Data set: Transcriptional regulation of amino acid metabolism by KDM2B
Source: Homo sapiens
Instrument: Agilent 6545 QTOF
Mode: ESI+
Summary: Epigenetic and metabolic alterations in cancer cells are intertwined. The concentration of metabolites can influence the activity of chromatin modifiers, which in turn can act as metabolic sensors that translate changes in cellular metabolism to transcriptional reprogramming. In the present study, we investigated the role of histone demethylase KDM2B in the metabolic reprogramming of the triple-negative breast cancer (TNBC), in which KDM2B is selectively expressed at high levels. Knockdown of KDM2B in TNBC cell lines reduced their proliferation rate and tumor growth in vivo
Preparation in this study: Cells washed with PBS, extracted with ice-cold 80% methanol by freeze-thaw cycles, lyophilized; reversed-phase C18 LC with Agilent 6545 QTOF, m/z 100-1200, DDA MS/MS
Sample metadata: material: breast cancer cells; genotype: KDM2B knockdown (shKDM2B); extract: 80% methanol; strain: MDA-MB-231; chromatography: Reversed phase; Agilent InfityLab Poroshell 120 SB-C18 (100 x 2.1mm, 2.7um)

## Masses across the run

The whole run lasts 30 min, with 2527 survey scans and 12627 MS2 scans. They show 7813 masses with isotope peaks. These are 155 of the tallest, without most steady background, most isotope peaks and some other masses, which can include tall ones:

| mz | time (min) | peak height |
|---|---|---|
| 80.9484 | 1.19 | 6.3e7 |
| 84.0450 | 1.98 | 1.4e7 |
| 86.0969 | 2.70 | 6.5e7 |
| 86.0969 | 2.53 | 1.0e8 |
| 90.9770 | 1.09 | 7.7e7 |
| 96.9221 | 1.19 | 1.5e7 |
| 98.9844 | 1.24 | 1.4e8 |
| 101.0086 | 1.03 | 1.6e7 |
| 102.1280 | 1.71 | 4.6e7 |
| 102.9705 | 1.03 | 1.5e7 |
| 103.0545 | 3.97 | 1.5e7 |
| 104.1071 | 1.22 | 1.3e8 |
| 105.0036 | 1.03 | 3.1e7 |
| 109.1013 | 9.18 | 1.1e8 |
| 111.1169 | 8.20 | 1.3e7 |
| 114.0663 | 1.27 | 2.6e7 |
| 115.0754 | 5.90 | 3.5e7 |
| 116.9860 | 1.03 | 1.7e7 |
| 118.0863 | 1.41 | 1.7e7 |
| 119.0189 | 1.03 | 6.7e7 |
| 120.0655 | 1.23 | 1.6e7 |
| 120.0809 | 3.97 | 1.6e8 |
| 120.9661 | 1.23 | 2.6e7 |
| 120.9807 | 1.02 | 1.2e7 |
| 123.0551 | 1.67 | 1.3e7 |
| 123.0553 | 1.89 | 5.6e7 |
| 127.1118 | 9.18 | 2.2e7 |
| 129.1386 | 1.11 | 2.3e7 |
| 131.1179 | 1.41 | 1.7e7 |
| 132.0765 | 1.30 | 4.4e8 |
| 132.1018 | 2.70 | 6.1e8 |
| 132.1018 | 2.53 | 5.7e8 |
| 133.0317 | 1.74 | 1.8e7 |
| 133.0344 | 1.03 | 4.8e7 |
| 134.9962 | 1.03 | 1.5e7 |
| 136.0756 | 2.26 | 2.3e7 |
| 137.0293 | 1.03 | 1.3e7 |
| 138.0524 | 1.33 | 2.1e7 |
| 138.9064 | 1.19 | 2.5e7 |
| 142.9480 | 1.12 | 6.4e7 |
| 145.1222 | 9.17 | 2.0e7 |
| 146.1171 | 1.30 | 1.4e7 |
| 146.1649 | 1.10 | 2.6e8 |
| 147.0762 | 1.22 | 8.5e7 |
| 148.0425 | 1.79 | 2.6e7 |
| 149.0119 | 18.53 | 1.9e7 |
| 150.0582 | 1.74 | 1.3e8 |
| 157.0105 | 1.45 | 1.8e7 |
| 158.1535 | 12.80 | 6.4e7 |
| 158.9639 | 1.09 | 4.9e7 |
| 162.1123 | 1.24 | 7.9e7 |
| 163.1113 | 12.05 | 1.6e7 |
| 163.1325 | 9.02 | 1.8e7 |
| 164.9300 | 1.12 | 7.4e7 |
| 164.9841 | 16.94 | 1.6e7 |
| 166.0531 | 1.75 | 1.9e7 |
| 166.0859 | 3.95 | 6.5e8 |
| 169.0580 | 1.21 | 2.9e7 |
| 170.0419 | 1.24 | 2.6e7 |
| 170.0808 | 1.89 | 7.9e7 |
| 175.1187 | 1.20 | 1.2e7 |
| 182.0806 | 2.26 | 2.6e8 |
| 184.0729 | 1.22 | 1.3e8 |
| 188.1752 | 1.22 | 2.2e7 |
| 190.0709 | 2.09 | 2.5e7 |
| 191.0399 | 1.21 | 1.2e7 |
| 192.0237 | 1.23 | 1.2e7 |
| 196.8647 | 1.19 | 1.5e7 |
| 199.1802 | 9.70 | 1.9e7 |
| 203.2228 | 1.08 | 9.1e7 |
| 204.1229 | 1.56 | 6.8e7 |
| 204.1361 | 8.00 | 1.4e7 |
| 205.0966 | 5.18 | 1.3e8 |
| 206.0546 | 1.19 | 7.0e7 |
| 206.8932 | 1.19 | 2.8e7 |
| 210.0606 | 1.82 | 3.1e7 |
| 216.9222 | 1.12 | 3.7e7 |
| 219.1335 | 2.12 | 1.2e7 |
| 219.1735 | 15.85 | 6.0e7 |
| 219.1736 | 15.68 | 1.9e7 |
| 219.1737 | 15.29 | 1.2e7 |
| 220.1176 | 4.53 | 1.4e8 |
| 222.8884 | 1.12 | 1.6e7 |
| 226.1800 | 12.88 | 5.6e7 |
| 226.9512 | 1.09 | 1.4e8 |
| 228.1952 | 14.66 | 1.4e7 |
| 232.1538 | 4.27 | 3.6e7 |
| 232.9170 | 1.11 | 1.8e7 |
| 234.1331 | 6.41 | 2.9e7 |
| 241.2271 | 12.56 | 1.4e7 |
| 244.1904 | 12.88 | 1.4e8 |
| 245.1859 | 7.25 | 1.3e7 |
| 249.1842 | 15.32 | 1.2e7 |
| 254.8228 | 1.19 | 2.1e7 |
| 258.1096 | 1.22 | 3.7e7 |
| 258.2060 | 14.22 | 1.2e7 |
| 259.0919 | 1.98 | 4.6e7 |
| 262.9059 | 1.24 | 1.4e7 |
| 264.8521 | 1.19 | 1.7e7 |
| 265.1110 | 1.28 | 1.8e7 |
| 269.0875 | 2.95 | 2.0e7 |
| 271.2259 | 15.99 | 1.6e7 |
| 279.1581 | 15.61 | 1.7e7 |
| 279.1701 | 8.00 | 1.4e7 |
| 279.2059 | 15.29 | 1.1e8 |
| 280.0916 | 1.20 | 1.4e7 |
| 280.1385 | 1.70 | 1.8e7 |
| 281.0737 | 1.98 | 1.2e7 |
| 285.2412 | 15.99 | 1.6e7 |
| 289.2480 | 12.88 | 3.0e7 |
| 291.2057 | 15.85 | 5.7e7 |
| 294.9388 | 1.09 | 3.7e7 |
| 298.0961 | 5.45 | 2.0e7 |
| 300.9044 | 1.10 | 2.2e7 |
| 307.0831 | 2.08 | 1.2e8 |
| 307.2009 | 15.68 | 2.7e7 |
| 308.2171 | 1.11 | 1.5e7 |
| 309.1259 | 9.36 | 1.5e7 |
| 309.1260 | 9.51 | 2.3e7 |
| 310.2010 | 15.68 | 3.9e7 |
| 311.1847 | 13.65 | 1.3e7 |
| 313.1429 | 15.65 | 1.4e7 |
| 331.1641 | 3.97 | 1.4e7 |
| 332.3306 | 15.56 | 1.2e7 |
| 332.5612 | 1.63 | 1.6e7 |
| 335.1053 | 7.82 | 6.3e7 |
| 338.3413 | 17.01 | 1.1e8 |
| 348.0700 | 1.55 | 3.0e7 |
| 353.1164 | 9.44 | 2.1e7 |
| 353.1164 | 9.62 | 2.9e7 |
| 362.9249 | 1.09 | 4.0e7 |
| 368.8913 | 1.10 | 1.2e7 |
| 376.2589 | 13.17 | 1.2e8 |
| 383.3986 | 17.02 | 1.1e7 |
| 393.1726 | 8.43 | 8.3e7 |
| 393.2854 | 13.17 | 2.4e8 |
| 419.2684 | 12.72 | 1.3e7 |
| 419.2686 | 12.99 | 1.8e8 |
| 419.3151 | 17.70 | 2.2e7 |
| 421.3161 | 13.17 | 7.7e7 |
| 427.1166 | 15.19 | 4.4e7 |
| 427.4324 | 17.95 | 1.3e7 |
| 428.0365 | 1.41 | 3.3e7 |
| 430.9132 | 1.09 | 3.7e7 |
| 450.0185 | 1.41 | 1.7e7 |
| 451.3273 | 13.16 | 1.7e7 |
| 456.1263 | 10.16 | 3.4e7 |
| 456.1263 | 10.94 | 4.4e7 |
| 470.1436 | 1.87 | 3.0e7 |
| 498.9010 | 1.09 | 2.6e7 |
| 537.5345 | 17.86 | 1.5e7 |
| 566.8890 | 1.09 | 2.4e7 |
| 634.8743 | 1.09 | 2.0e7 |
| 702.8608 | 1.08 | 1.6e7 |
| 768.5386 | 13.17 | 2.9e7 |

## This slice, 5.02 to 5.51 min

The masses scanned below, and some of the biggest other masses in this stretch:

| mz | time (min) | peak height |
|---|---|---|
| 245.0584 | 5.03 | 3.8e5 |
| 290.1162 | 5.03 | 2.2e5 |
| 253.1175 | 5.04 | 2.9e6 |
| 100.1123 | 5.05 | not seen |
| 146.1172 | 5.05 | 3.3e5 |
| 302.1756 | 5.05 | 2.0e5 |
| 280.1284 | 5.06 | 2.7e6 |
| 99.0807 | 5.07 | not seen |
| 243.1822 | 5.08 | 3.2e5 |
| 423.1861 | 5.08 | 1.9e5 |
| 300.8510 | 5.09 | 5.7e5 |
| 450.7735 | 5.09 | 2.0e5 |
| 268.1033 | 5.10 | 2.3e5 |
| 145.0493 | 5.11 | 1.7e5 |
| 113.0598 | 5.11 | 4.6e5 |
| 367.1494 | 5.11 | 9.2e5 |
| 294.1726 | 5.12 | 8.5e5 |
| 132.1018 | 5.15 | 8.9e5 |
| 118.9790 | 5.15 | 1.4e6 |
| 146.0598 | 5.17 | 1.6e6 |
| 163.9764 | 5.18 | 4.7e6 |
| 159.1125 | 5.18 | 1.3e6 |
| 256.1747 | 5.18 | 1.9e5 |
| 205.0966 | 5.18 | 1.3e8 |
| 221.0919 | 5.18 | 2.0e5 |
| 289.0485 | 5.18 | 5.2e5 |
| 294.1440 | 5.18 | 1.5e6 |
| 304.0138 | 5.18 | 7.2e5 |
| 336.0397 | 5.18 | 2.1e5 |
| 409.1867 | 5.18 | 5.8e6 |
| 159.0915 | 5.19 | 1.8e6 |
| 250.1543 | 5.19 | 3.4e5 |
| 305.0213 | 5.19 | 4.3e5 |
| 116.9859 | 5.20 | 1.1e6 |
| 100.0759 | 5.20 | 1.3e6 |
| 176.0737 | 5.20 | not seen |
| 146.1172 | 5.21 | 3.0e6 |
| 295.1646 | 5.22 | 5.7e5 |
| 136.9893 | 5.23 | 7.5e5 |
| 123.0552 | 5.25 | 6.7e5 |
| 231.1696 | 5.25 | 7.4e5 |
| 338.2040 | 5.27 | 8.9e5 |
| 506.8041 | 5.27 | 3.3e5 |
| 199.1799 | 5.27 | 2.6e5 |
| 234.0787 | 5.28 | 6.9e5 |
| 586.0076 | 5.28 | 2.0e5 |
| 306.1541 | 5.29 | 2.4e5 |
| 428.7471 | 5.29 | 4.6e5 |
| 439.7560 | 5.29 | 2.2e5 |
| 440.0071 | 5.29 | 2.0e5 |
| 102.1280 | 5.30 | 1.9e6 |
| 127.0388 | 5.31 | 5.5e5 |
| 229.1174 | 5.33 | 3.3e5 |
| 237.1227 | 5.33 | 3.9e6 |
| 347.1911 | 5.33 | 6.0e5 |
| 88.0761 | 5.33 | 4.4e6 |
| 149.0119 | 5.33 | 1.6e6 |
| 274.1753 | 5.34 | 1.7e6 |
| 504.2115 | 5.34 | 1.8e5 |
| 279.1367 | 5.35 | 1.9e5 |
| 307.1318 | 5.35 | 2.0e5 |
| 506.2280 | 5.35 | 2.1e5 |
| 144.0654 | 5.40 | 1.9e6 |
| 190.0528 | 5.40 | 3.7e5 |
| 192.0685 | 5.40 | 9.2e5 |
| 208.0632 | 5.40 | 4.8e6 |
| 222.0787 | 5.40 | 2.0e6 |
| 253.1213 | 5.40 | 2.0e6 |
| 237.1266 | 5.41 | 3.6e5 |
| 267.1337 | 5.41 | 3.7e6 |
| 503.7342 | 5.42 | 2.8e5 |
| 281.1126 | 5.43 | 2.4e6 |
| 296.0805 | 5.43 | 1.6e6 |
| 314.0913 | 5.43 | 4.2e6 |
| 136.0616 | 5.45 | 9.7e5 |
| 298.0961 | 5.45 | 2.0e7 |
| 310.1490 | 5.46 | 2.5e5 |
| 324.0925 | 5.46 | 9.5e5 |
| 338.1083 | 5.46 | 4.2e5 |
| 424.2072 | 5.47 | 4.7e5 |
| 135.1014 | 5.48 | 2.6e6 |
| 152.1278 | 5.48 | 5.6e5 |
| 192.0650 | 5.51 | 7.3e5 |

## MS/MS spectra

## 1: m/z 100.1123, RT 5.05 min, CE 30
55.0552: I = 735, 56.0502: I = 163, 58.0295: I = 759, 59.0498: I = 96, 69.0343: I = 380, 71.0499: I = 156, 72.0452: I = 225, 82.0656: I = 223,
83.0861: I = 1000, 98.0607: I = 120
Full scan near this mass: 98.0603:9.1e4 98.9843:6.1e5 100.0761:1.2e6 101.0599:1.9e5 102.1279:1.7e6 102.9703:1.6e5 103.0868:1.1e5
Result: C6H14N+; most likely C6H13N as [M+H]+. No structure assigned. Estimated probability 0.94.
Chance of each structure for C6H13N [M+H]+:
  Cyclohexylamine, NC1CCCCC1, p=27%
  none of these, p=73%
Fragment ions:
  83.0861 C6H11+ loss of NH3
  56.0502 C3H6N+ loss of C3H8
  55.0552 C4H7+ loss of C2H7N

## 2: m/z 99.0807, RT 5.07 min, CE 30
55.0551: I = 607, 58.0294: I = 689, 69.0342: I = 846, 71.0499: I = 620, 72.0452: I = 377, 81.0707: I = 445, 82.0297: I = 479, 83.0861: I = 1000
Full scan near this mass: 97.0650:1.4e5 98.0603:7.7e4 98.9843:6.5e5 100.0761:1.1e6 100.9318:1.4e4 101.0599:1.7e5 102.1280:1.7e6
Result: Best ion formula, uncertain: C6H11O+. May be an in-source fragment.

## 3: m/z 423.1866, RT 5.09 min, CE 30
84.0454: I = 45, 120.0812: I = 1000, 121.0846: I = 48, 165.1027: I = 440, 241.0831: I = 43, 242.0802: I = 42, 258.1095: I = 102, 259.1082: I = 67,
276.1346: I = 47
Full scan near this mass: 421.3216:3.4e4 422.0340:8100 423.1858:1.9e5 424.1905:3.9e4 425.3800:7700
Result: [M+H]+ of C19H26N4O7; a weak lead is Phe-Gln-Glu, NC(=O)CCC(NC(=O)C(N)Cc1ccccc1)C(=O)NC(CCC(=O)O)C(=O)O or something close to it. Estimated probability 0.70. Class: Polypeptides.
Fragment ions:
  276.1346 C14H18N3O3+
  259.1082 C14H15N2O3+
  258.1095 C10H16N3O5+
  241.0831 C10H13N2O5+
  165.1027 C9H13N2O+
  120.0812 C8H10N+
  84.0454 C4H6NO+

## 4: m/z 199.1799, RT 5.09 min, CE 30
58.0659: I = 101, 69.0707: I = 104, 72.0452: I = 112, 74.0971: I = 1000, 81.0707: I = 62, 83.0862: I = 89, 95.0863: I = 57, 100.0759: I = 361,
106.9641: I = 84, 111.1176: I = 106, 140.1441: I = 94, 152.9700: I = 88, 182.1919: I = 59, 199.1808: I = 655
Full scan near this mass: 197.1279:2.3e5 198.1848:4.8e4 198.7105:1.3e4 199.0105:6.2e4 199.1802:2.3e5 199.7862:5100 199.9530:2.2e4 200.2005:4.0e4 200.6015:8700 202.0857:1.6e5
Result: C11H23N2O+; most likely C11H22N2O as [M+H]+. No structure assigned. Estimated probability 0.93. Class: Organic carbonic acids and derivatives.
Chance of each structure for C11H22N2O [M+H]+:
  3-cyclohexyl-1,1-diethylurea, CCN(CC)C(=O)NC1CCCCC1, p=16%
  none of these, p=84%
Fragment ions:
  199.1808 C11H23N2O+ precursor
  140.1441 C9H18N+ loss of C2H5NO
  111.1176 C8H15+ loss of C3H8N2O
  100.0759 C5H10NO+ loss of C6H13N
  95.0863 C7H11+
  83.0862 C6H11+
  81.0707 C6H9+
  74.0971 C4H12N+
  72.0452 C3H6NO+
  69.0707 C5H9+
  58.0659 C3H8N+

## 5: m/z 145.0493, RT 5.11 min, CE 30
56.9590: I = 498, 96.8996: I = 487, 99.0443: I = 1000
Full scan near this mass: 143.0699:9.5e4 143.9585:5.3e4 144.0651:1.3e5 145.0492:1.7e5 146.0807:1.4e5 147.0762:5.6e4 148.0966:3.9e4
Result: Composition C6H9O4+; not identified further. May be an in-source fragment. Estimated probability 1.00.
Fragment ions:
  99.0443 C5H7O2+ loss of CH2O2

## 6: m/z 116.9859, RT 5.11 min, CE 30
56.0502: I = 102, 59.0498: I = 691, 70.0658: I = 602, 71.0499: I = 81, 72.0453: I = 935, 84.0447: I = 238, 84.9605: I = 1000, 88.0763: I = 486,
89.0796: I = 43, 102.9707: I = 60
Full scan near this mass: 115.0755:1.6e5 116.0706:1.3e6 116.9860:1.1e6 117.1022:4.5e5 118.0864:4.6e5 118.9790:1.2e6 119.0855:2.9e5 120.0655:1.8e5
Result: Precursor loses CH4O to 84.9605. No confident formula. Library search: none.

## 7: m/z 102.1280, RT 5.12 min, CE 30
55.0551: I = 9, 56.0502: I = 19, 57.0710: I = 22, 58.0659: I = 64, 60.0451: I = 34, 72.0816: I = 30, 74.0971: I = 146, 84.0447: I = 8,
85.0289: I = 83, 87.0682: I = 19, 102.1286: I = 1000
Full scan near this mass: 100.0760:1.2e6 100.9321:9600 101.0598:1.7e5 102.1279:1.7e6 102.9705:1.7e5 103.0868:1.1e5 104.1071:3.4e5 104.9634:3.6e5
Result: C6H16N+; most likely C6H15N as [M+H]+. No structure assigned. Estimated probability 0.98. Class: Organonitrogen compounds.
Chance of each structure for C6H15N [M+H]+:
  Triethylamine, CCN(CC)CC, p=52%
  hexylamine, CCCCCCN, p=5%
  none of these, p=43%
Fragment ions:
  102.1286 C6H16N+ precursor
  74.0971 C4H12N+ loss of C2H4
  72.0816 C4H10N+ loss of C2H6
  58.0659 C3H8N+ loss of C3H8
  57.0710 C4H9+ loss of C2H7N
  55.0551 C4H7+

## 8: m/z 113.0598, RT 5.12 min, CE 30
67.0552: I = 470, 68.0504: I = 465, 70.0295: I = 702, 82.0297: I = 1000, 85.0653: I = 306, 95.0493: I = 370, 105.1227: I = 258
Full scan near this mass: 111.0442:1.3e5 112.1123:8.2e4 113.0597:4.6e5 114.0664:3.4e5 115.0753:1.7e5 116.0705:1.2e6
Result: C6H9O2+; most likely C6H8O2 as [M+H]+. No structure assigned.

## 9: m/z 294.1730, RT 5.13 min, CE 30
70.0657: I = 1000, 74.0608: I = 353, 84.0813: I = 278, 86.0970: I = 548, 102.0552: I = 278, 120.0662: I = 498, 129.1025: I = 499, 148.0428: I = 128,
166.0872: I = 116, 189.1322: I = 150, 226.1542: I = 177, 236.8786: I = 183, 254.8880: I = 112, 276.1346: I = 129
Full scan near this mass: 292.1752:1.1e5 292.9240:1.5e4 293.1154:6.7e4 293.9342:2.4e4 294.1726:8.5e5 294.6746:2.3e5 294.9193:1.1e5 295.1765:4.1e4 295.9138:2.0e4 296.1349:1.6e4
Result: By mass alone: 166.0872 C9H12NO2+, 120.0662 C4H10NO3+, 102.0552 C4H8NO2+, 86.0970 C5H12N+, 84.0813 C5H10N+, 74.0608 C3H8NO+, 70.0657 C4H8N+. No confident formula. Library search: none.

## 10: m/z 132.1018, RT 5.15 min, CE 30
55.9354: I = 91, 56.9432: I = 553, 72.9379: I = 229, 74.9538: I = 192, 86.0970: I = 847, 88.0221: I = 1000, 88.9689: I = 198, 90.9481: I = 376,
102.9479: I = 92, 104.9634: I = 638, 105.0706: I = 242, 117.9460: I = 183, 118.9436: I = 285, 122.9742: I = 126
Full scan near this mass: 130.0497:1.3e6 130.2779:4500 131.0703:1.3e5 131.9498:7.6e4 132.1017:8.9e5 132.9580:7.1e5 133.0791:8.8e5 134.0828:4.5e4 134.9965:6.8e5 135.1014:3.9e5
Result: Composition C6H14NO2+; not identified further. Much of the strong signal is not assigned to this ion.

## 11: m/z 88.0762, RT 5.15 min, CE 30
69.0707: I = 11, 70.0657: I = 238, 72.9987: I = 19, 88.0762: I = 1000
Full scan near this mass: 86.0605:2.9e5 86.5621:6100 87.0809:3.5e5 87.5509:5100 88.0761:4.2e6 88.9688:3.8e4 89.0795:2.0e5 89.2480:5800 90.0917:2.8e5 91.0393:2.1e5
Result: Composition C4H10NO+; not identified further. Estimated probability 0.92.
Chance of each structure:
  Diethanolamine, OCCNCCO as [M+H-H2O]+, p=28%
  1,2-dimethylaziridin-2-ol, CN1CC1(C)O as [M+H]+, p=5%
  2-(1-Aziridinyl)ethanol, OCCN1CC1 as [M+H]+, p=4%
  none of these, p=63%
Fragment ions:
  88.0762 C4H10NO+ precursor
  70.0657 C4H8N+ loss of H2O

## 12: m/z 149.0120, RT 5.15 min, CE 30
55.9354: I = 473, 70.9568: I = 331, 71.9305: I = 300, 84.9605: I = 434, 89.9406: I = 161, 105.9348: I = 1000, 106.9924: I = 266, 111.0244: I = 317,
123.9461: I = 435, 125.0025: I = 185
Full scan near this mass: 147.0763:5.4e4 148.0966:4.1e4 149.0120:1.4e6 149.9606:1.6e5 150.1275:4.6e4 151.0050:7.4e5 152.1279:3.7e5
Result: Reads as inorganic or metal-containing ion. Estimated probability 0.80.

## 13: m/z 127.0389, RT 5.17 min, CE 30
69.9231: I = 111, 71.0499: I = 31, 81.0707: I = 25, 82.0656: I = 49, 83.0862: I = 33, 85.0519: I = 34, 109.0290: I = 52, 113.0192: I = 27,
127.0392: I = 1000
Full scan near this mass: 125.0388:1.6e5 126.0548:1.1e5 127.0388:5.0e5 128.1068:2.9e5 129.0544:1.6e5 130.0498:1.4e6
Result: Composition C6H7O3+; not identified further.

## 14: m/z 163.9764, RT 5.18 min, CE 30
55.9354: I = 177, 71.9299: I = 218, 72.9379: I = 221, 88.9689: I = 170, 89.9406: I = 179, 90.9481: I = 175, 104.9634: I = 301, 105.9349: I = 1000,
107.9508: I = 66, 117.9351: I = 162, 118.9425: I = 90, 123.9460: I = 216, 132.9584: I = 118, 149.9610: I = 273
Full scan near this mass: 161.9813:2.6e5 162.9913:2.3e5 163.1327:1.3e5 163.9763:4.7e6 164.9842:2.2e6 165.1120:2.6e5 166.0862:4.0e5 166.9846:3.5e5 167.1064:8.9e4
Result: Reads as inorganic or metal-containing ion. Estimated probability 0.80.

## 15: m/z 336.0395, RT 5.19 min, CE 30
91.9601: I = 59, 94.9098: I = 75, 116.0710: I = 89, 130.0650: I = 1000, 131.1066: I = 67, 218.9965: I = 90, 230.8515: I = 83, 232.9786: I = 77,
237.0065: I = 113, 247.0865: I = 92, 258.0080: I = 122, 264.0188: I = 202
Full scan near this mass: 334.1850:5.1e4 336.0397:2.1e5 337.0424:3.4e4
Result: By mass alone: 130.0650 C9H8N+, 116.0710 C5H10NO2+. No confident formula. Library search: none.

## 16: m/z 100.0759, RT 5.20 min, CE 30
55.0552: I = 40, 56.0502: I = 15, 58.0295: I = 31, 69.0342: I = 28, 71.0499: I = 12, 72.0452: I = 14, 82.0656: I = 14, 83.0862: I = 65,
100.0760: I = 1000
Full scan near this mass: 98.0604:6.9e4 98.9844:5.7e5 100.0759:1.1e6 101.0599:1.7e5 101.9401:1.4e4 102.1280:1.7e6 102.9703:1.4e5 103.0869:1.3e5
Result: Best ion formula, uncertain: C5H10NO+. Estimated probability 0.85.
Fragment ions:
  100.0760 C5H10NO+ precursor
  82.0656 C5H8N+ loss of H2O
  72.0452 C3H6NO+ loss of C2H4
  71.0499 C4H7O+ loss of CH3N
  69.0342 C4H5O+ loss of CH5N
  58.0295 C2H4NO+ loss of C3H6
  56.0502 C3H6N+ loss of C2H4O
  55.0552 C4H7+ loss of CH3NO

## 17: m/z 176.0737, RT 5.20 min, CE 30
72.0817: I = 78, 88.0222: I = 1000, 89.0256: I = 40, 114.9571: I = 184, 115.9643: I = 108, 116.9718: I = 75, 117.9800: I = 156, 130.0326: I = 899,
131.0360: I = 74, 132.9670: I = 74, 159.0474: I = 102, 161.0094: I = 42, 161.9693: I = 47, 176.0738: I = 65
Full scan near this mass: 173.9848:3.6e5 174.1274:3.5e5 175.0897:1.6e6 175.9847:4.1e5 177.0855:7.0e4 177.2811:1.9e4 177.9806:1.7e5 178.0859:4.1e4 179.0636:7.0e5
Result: C7H14NO2S+; most likely C7H13NO2S as [M+H]+. No structure assigned. Estimated probability 0.82.
Fragment ions:
  176.0738 C7H14NO2S+ precursor
  159.0474 C7H11O2S+ loss of NH3
  130.0326 C5H8NOS+ loss of C2H6O
  88.0222 C3H6NS+ loss of C4H8O2
  72.0817 C4H10N+

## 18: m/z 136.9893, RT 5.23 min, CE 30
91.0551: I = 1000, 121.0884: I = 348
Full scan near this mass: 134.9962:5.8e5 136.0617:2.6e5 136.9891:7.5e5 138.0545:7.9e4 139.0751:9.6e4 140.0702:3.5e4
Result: Likely iron adduct ion: FeC2H9O3+. A better scan would help confirm this. Estimated probability 0.95.

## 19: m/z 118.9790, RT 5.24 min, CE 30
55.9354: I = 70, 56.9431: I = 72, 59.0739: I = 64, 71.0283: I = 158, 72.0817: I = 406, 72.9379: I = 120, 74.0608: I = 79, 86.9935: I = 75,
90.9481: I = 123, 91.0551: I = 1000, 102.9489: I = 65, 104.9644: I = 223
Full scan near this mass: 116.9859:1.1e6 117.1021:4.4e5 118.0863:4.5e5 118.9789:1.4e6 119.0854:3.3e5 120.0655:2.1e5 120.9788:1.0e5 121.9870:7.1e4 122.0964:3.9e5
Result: Reads as inorganic or metal-containing ion. A better scan would help confirm this. Estimated probability 0.78.

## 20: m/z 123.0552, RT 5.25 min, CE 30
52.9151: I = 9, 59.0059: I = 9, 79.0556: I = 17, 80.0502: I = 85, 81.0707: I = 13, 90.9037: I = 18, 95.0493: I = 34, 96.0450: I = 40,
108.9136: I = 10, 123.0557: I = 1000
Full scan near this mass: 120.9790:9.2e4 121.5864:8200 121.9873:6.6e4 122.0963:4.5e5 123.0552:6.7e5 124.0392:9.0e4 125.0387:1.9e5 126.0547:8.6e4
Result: [M+H]+ of C6H6N2O; probably Nicotinamide, NC(=O)c1cccnc1 or a near isomer. Estimated probability 0.72. Class: Pyridines and derivatives.
Chance of each structure for C6H6N2O [M+H]+:
  Nicotinamide, NC(=O)c1cccnc1, p=44%
  Isonicotinamide, NC(=O)c1ccncc1, p=5%
  none of these, p=51%
Fragment ions:
  123.0557 C6H7N2O+ precursor
  96.0450 C5H6NO+ loss of HCN
  80.0502 C5H6N+ loss of HNCO

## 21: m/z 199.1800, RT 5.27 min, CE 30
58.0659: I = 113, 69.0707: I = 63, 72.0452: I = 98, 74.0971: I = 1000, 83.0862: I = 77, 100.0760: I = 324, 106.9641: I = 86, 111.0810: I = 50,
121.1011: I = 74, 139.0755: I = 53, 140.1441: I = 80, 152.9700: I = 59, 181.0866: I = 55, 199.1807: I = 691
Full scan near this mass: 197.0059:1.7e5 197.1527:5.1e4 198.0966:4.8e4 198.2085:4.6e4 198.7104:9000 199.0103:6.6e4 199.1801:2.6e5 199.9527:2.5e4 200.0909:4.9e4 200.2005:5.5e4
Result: C11H23N2O+; most likely C11H22N2O as [M+H]+. No structure assigned. Estimated probability 0.92. Class: Organic carbonic acids and derivatives.
Chance of each structure for C11H22N2O [M+H]+:
  3-cyclohexyl-1,1-diethylurea, CCN(CC)C(=O)NC1CCCCC1, p=16%
  none of these, p=84%
Fragment ions:
  199.1807 C11H23N2O+ precursor
  140.1441 C9H18N+ loss of C2H5NO
  121.1011 C9H13+
  111.0810 C7H11O+ loss of C4H12N2
  100.0760 C5H10NO+ loss of C6H13N
  83.0862 C6H11+
  74.0971 C4H12N+
  72.0452 C3H6NO+
  69.0707 C5H9+
  58.0659 C3H8N+

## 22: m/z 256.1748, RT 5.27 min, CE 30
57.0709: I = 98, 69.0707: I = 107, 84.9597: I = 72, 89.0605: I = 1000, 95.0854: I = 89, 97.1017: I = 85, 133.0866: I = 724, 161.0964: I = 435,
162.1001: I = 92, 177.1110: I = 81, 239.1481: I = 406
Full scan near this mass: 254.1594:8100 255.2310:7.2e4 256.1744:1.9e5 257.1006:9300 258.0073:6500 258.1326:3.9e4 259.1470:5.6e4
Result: Tentatively pentaethylene glycol, OCCOCCOCCOCCOCCO (C10H22O6, [M+NH4]+). Estimated probability 0.65. Class: Organooxygen compounds.
Chance of each structure for C10H22O6 [M+NH4]+:
  pentaethylene glycol, OCCOCCOCCOCCOCCO, p=65%
  none of these, p=35%
Fragment ions:
  133.0866 C6H13O3+
  97.1017 C7H13+
  95.0854 C7H11+
  89.0605 C4H9O2+
  69.0707 C5H9+
  57.0709 C4H9+

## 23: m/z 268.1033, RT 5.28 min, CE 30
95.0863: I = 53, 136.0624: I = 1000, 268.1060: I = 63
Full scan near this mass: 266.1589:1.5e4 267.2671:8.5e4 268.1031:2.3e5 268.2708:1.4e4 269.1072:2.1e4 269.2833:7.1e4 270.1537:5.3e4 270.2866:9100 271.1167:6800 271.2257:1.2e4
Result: [M+H]+ of C10H13N5O4; probably Adenosine, Nc1ncnc2c1ncn2C1OC(CO)C(O)C1O or a near isomer. Estimated probability 0.80. Class: Purine nucleosides.
Chance of each structure for C10H13N5O4 [M+H]+:
  Adenosine, Nc1ncnc2c1ncn2C1OC(CO)C(O)C1O, p=40%
  none of these, p=60%
Fragment ions:
  268.1060 C10H14N5O4+ precursor
  136.0624 C5H6N5+
  95.0863 C7H11+

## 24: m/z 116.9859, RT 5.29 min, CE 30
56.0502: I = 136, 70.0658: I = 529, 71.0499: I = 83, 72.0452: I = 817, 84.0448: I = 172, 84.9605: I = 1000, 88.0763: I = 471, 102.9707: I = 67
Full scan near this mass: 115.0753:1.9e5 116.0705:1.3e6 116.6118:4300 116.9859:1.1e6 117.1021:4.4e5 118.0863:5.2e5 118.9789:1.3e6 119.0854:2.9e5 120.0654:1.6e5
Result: Precursor loses CH4O to 84.9605. No confident formula. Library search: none.

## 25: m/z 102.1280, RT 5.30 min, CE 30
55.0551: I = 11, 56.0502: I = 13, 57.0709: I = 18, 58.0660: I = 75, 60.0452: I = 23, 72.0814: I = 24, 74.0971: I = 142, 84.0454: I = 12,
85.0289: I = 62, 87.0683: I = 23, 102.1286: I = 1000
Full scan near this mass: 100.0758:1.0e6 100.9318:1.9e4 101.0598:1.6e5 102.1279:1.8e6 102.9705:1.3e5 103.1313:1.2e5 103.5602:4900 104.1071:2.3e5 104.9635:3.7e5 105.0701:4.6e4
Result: C6H16N+; most likely C6H15N as [M+H]+. No structure assigned. Estimated probability 0.98. Class: Organonitrogen compounds.
Chance of each structure for C6H15N [M+H]+:
  Triethylamine, CCN(CC)CC, p=52%
  hexylamine, CCCCCCN, p=5%
  none of these, p=43%
Fragment ions:
  102.1286 C6H16N+ precursor
  74.0971 C4H12N+ loss of C2H4
  72.0814 C4H10N+ loss of C2H6
  58.0660 C3H8N+ loss of C3H8
  57.0709 C4H9+ loss of C2H7N
  55.0551 C4H7+

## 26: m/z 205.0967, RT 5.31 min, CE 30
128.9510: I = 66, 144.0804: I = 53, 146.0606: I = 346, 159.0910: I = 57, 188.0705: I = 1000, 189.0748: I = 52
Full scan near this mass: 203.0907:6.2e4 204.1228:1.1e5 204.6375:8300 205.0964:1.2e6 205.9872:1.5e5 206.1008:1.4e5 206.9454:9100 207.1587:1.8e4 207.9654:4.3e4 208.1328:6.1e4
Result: Level 2: Tryptophan | C11H12N2O2 | [M+H]+ | c1cccc2[nH]cc(CC(N)C(=O)O)c12 Alternative with the same formula: O=C(O)CNCc1c[nH]c2ccccc12. Class: Organoheterocyclic compounds > Indoles and derivatives.
Fragment ions:
  188.0705 C11H10NO2+ loss of NH3
  146.0606 C9H8NO+ loss of C2H5NO
  144.0804 C10H10N+ loss of CH3NO2

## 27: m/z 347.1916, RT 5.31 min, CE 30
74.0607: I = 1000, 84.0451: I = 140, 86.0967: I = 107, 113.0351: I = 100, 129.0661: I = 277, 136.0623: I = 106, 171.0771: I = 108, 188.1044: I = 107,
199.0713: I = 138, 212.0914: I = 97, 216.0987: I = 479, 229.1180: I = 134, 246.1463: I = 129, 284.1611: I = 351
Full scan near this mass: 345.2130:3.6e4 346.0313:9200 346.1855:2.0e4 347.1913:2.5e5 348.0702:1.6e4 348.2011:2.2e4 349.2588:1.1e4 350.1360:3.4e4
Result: C14H27N4O6+; most likely C14H26N4O6 as [M+H]+. No structure assigned. Estimated probability 0.99. Class: Polypeptides.
Fragment ions:
  284.1611 C13H22N3O4+ loss of CH5NO2
  246.1463 C10H20N3O4+
  216.0987 C8H14N3O4+
  199.0713 C8H11N2O4+
  188.1044 C7H14N3O3+
  171.0771 C7H11N2O3+
  129.0661 C5H9N2O2+
  113.0351 C4H5N2O2+
  86.0967 C5H12N+
  84.0451 C4H6NO+
  74.0607 C3H8NO+

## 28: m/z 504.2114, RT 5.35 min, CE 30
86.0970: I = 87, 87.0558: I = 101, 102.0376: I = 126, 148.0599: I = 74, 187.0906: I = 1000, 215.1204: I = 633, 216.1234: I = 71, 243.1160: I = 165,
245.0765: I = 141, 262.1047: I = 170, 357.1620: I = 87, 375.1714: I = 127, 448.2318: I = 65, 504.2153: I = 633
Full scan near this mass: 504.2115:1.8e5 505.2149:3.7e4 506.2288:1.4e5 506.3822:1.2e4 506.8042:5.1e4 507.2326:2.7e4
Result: Precursor loses C5H7NO3 to 375.1714. Candidate ion formulas, none certain: C26H32F2N3O3S+ 0.53. Top candidate: [M+H]+ of C26H31F2N3O3S. Assuming C26H32F2N3O3S+: assigned ions: 243.1160 C11H19N2O2S+, 187.0906 C8H15N2OS+, 148.0599 C6H11FNS+, 102.0376 C4H8NS+, 87.0558 C3H7N2O+, 86.0970 C5H12N+. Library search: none.

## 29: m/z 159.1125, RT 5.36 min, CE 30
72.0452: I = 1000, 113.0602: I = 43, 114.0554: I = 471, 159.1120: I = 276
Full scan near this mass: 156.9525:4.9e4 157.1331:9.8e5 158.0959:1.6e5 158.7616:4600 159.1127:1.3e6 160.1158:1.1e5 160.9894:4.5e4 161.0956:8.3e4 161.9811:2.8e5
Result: Composition C7H15N2O2+; not identified further. May be an in-source fragment. Estimated probability 0.99.
Fragment ions:
  159.1120 C7H15N2O2+ precursor
  114.0554 C5H8NO2+ loss of C2H7N
  113.0602 C6H9O2+ loss of CH6N2
  72.0452 C3H6NO+ loss of C4H9NO

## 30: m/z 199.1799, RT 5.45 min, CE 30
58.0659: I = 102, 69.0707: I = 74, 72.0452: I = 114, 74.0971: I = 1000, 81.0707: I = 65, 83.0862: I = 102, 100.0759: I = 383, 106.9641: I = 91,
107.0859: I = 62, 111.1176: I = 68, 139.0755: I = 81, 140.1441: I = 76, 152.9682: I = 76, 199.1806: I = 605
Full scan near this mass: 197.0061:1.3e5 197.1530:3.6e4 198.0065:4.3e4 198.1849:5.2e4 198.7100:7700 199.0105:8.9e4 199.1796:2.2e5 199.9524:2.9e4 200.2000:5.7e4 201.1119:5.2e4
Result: C11H23N2O+; most likely C11H22N2O as [M+H]+. No structure assigned. Estimated probability 0.93. Class: Organic carbonic acids and derivatives.
Chance of each structure for C11H22N2O [M+H]+:
  3-cyclohexyl-1,1-diethylurea, CCN(CC)C(=O)NC1CCCCC1, p=16%
  none of these, p=84%
Fragment ions:
  199.1806 C11H23N2O+ precursor
  140.1441 C9H18N+ loss of C2H5NO
  111.1176 C8H15+ loss of C3H8N2O
  107.0859 C8H11+
  100.0759 C5H10NO+ loss of C6H13N
  83.0862 C6H11+
  81.0707 C6H9+
  74.0971 C4H12N+
  72.0452 C3H6NO+
  69.0707 C5H9+
  58.0659 C3H8N+

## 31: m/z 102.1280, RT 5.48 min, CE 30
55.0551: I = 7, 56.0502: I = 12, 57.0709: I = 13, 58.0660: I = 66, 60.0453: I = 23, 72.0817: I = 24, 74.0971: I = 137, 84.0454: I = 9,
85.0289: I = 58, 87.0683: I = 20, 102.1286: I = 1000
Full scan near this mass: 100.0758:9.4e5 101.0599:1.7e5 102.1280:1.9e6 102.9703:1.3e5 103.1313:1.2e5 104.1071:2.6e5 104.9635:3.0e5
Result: C6H16N+; most likely C6H15N as [M+H]+. No structure assigned. Estimated probability 0.98. Class: Organonitrogen compounds.
Chance of each structure for C6H15N [M+H]+:
  Triethylamine, CCN(CC)CC, p=52%
  hexylamine, CCCCCCN, p=5%
  none of these, p=43%
Fragment ions:
  102.1286 C6H16N+ precursor
  74.0971 C4H12N+ loss of C2H4
  72.0817 C4H10N+ loss of C2H6
  58.0660 C3H8N+ loss of C3H8
  57.0709 C4H9+ loss of C2H7N
  55.0551 C4H7+

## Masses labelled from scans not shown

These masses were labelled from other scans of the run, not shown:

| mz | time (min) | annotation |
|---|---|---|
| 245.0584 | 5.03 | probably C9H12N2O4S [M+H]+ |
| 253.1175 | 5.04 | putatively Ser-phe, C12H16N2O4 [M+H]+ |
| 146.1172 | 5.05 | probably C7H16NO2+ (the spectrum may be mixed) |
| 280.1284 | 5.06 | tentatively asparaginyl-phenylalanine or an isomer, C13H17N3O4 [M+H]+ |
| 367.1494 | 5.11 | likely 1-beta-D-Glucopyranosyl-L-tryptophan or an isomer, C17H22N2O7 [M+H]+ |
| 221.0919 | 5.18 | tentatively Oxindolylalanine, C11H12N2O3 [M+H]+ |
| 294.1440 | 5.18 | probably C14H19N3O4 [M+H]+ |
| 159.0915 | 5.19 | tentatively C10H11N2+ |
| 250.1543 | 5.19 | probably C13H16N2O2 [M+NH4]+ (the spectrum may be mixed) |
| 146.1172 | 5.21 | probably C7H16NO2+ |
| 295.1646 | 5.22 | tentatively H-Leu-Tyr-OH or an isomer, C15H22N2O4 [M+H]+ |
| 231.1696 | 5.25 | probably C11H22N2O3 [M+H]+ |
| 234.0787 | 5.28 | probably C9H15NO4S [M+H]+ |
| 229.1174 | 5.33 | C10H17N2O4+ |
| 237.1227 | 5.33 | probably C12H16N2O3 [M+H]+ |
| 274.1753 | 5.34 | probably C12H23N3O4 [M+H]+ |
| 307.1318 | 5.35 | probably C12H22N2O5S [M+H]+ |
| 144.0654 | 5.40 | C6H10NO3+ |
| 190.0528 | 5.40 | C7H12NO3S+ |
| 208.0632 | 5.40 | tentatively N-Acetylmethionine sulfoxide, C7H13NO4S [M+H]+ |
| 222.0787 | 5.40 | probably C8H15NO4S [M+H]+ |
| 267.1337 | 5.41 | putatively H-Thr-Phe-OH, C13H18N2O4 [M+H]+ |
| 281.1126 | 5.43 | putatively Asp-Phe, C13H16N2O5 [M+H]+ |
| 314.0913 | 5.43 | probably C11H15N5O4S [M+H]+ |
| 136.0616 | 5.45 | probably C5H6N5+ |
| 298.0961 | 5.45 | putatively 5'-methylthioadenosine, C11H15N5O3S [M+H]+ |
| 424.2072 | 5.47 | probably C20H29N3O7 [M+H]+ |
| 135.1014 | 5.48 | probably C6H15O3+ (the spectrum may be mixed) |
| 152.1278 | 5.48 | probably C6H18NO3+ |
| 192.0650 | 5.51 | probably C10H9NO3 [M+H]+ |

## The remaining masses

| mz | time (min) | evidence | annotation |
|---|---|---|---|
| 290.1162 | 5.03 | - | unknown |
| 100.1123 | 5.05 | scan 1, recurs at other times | probably C6H13N [M+H]+ (not in the survey scan, so doubtful) (perhaps background, or a peak's tail) |
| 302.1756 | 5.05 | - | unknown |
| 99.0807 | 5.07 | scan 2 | tentatively C6H11O+ (not in the survey scan, so doubtful) |
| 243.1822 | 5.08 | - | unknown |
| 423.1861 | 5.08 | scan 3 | tentatively Phe-Gln-Glu or an isomer, C19H26N4O7 [M+H]+ |
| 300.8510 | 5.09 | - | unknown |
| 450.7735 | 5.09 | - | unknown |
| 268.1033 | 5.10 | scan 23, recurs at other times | likely Adenosine or an isomer, C10H13N5O4 [M+H]+ (perhaps background, or a peak's tail) |
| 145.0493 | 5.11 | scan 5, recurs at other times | C6H9O4+ (perhaps background, or a peak's tail) |
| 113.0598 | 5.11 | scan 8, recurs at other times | probably C6H8O2 [M+H]+ (perhaps background, or a peak's tail) |
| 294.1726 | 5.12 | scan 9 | unknown |
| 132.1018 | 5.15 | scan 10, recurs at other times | probably C6H14NO2+ (the spectrum may be mixed) (perhaps background, or a peak's tail) |
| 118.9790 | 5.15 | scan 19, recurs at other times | probably an inorganic or metal-containing ion (perhaps background, or a peak's tail) |
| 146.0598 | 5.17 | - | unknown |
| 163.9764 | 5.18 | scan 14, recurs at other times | probably an inorganic or metal-containing ion (perhaps background, or a peak's tail) |
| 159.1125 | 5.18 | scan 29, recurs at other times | C7H15N2O2+ (perhaps background, or a peak's tail) |
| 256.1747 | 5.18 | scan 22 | tentatively pentaethylene glycol, C10H22O6 [M+NH4]+, usually a lab contaminant |
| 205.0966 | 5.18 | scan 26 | putatively Tryptophan or an isomer, C11H12N2O2 [M+H]+ |
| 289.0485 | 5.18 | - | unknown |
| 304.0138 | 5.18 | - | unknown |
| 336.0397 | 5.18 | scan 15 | unknown |
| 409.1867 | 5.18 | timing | probably [2M+H]+ of the molecule that gives 205.0966 (putatively Tryptophan or an isomer) |
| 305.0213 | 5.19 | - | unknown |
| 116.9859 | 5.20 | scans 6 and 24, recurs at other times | unknown (perhaps background, or a peak's tail) |
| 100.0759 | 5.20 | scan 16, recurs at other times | tentatively C5H10NO+ (perhaps background, or a peak's tail) |
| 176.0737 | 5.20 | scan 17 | probably C7H13NO2S [M+H]+ (not in the survey scan, so doubtful) |
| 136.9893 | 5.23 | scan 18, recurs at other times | probably an iron adduct ion (perhaps background, or a peak's tail) |
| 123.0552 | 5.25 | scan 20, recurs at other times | likely Nicotinamide or an isomer, C6H6N2O [M+H]+ (perhaps background, or a peak's tail) |
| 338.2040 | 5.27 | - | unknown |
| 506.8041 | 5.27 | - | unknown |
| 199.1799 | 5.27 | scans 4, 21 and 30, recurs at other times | probably C11H22N2O [M+H]+ (perhaps background, or a peak's tail) |
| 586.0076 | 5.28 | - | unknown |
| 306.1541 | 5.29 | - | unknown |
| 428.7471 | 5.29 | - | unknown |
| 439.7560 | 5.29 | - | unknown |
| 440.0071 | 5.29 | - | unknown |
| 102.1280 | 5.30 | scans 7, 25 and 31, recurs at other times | probably C6H15N [M+H]+ (perhaps background, or a peak's tail) |
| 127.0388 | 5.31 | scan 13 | probably C6H7O3+ |
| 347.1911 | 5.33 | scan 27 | probably C14H26N4O6 [M+H]+ |
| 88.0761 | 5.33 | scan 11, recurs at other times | C4H10NO+ (perhaps background, or a peak's tail) |
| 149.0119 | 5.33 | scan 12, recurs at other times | probably an inorganic or metal-containing ion (perhaps background, or a peak's tail) |
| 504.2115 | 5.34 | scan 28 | unknown |
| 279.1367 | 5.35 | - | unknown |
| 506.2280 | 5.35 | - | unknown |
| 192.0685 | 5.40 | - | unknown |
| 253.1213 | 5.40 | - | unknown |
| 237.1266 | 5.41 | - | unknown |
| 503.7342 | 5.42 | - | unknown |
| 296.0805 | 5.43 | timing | probably [M+H-H2O]+ of the molecule that gives 314.0913 (C11H15N5O4S) |
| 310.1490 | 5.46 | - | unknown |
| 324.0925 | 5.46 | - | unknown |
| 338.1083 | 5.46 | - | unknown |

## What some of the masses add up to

- At 5.18 min, 2 masses probably come from one molecule, putatively Tryptophan or an isomer (C11H12N2O2): 205.0966 [M+H]+ and 409.1867 [2M+H]+.
- At 5.43 min, 2 masses probably come from one molecule, C11H15N5O4S: 314.0913 [M+H]+ and 296.0805 [M+H-H2O]+.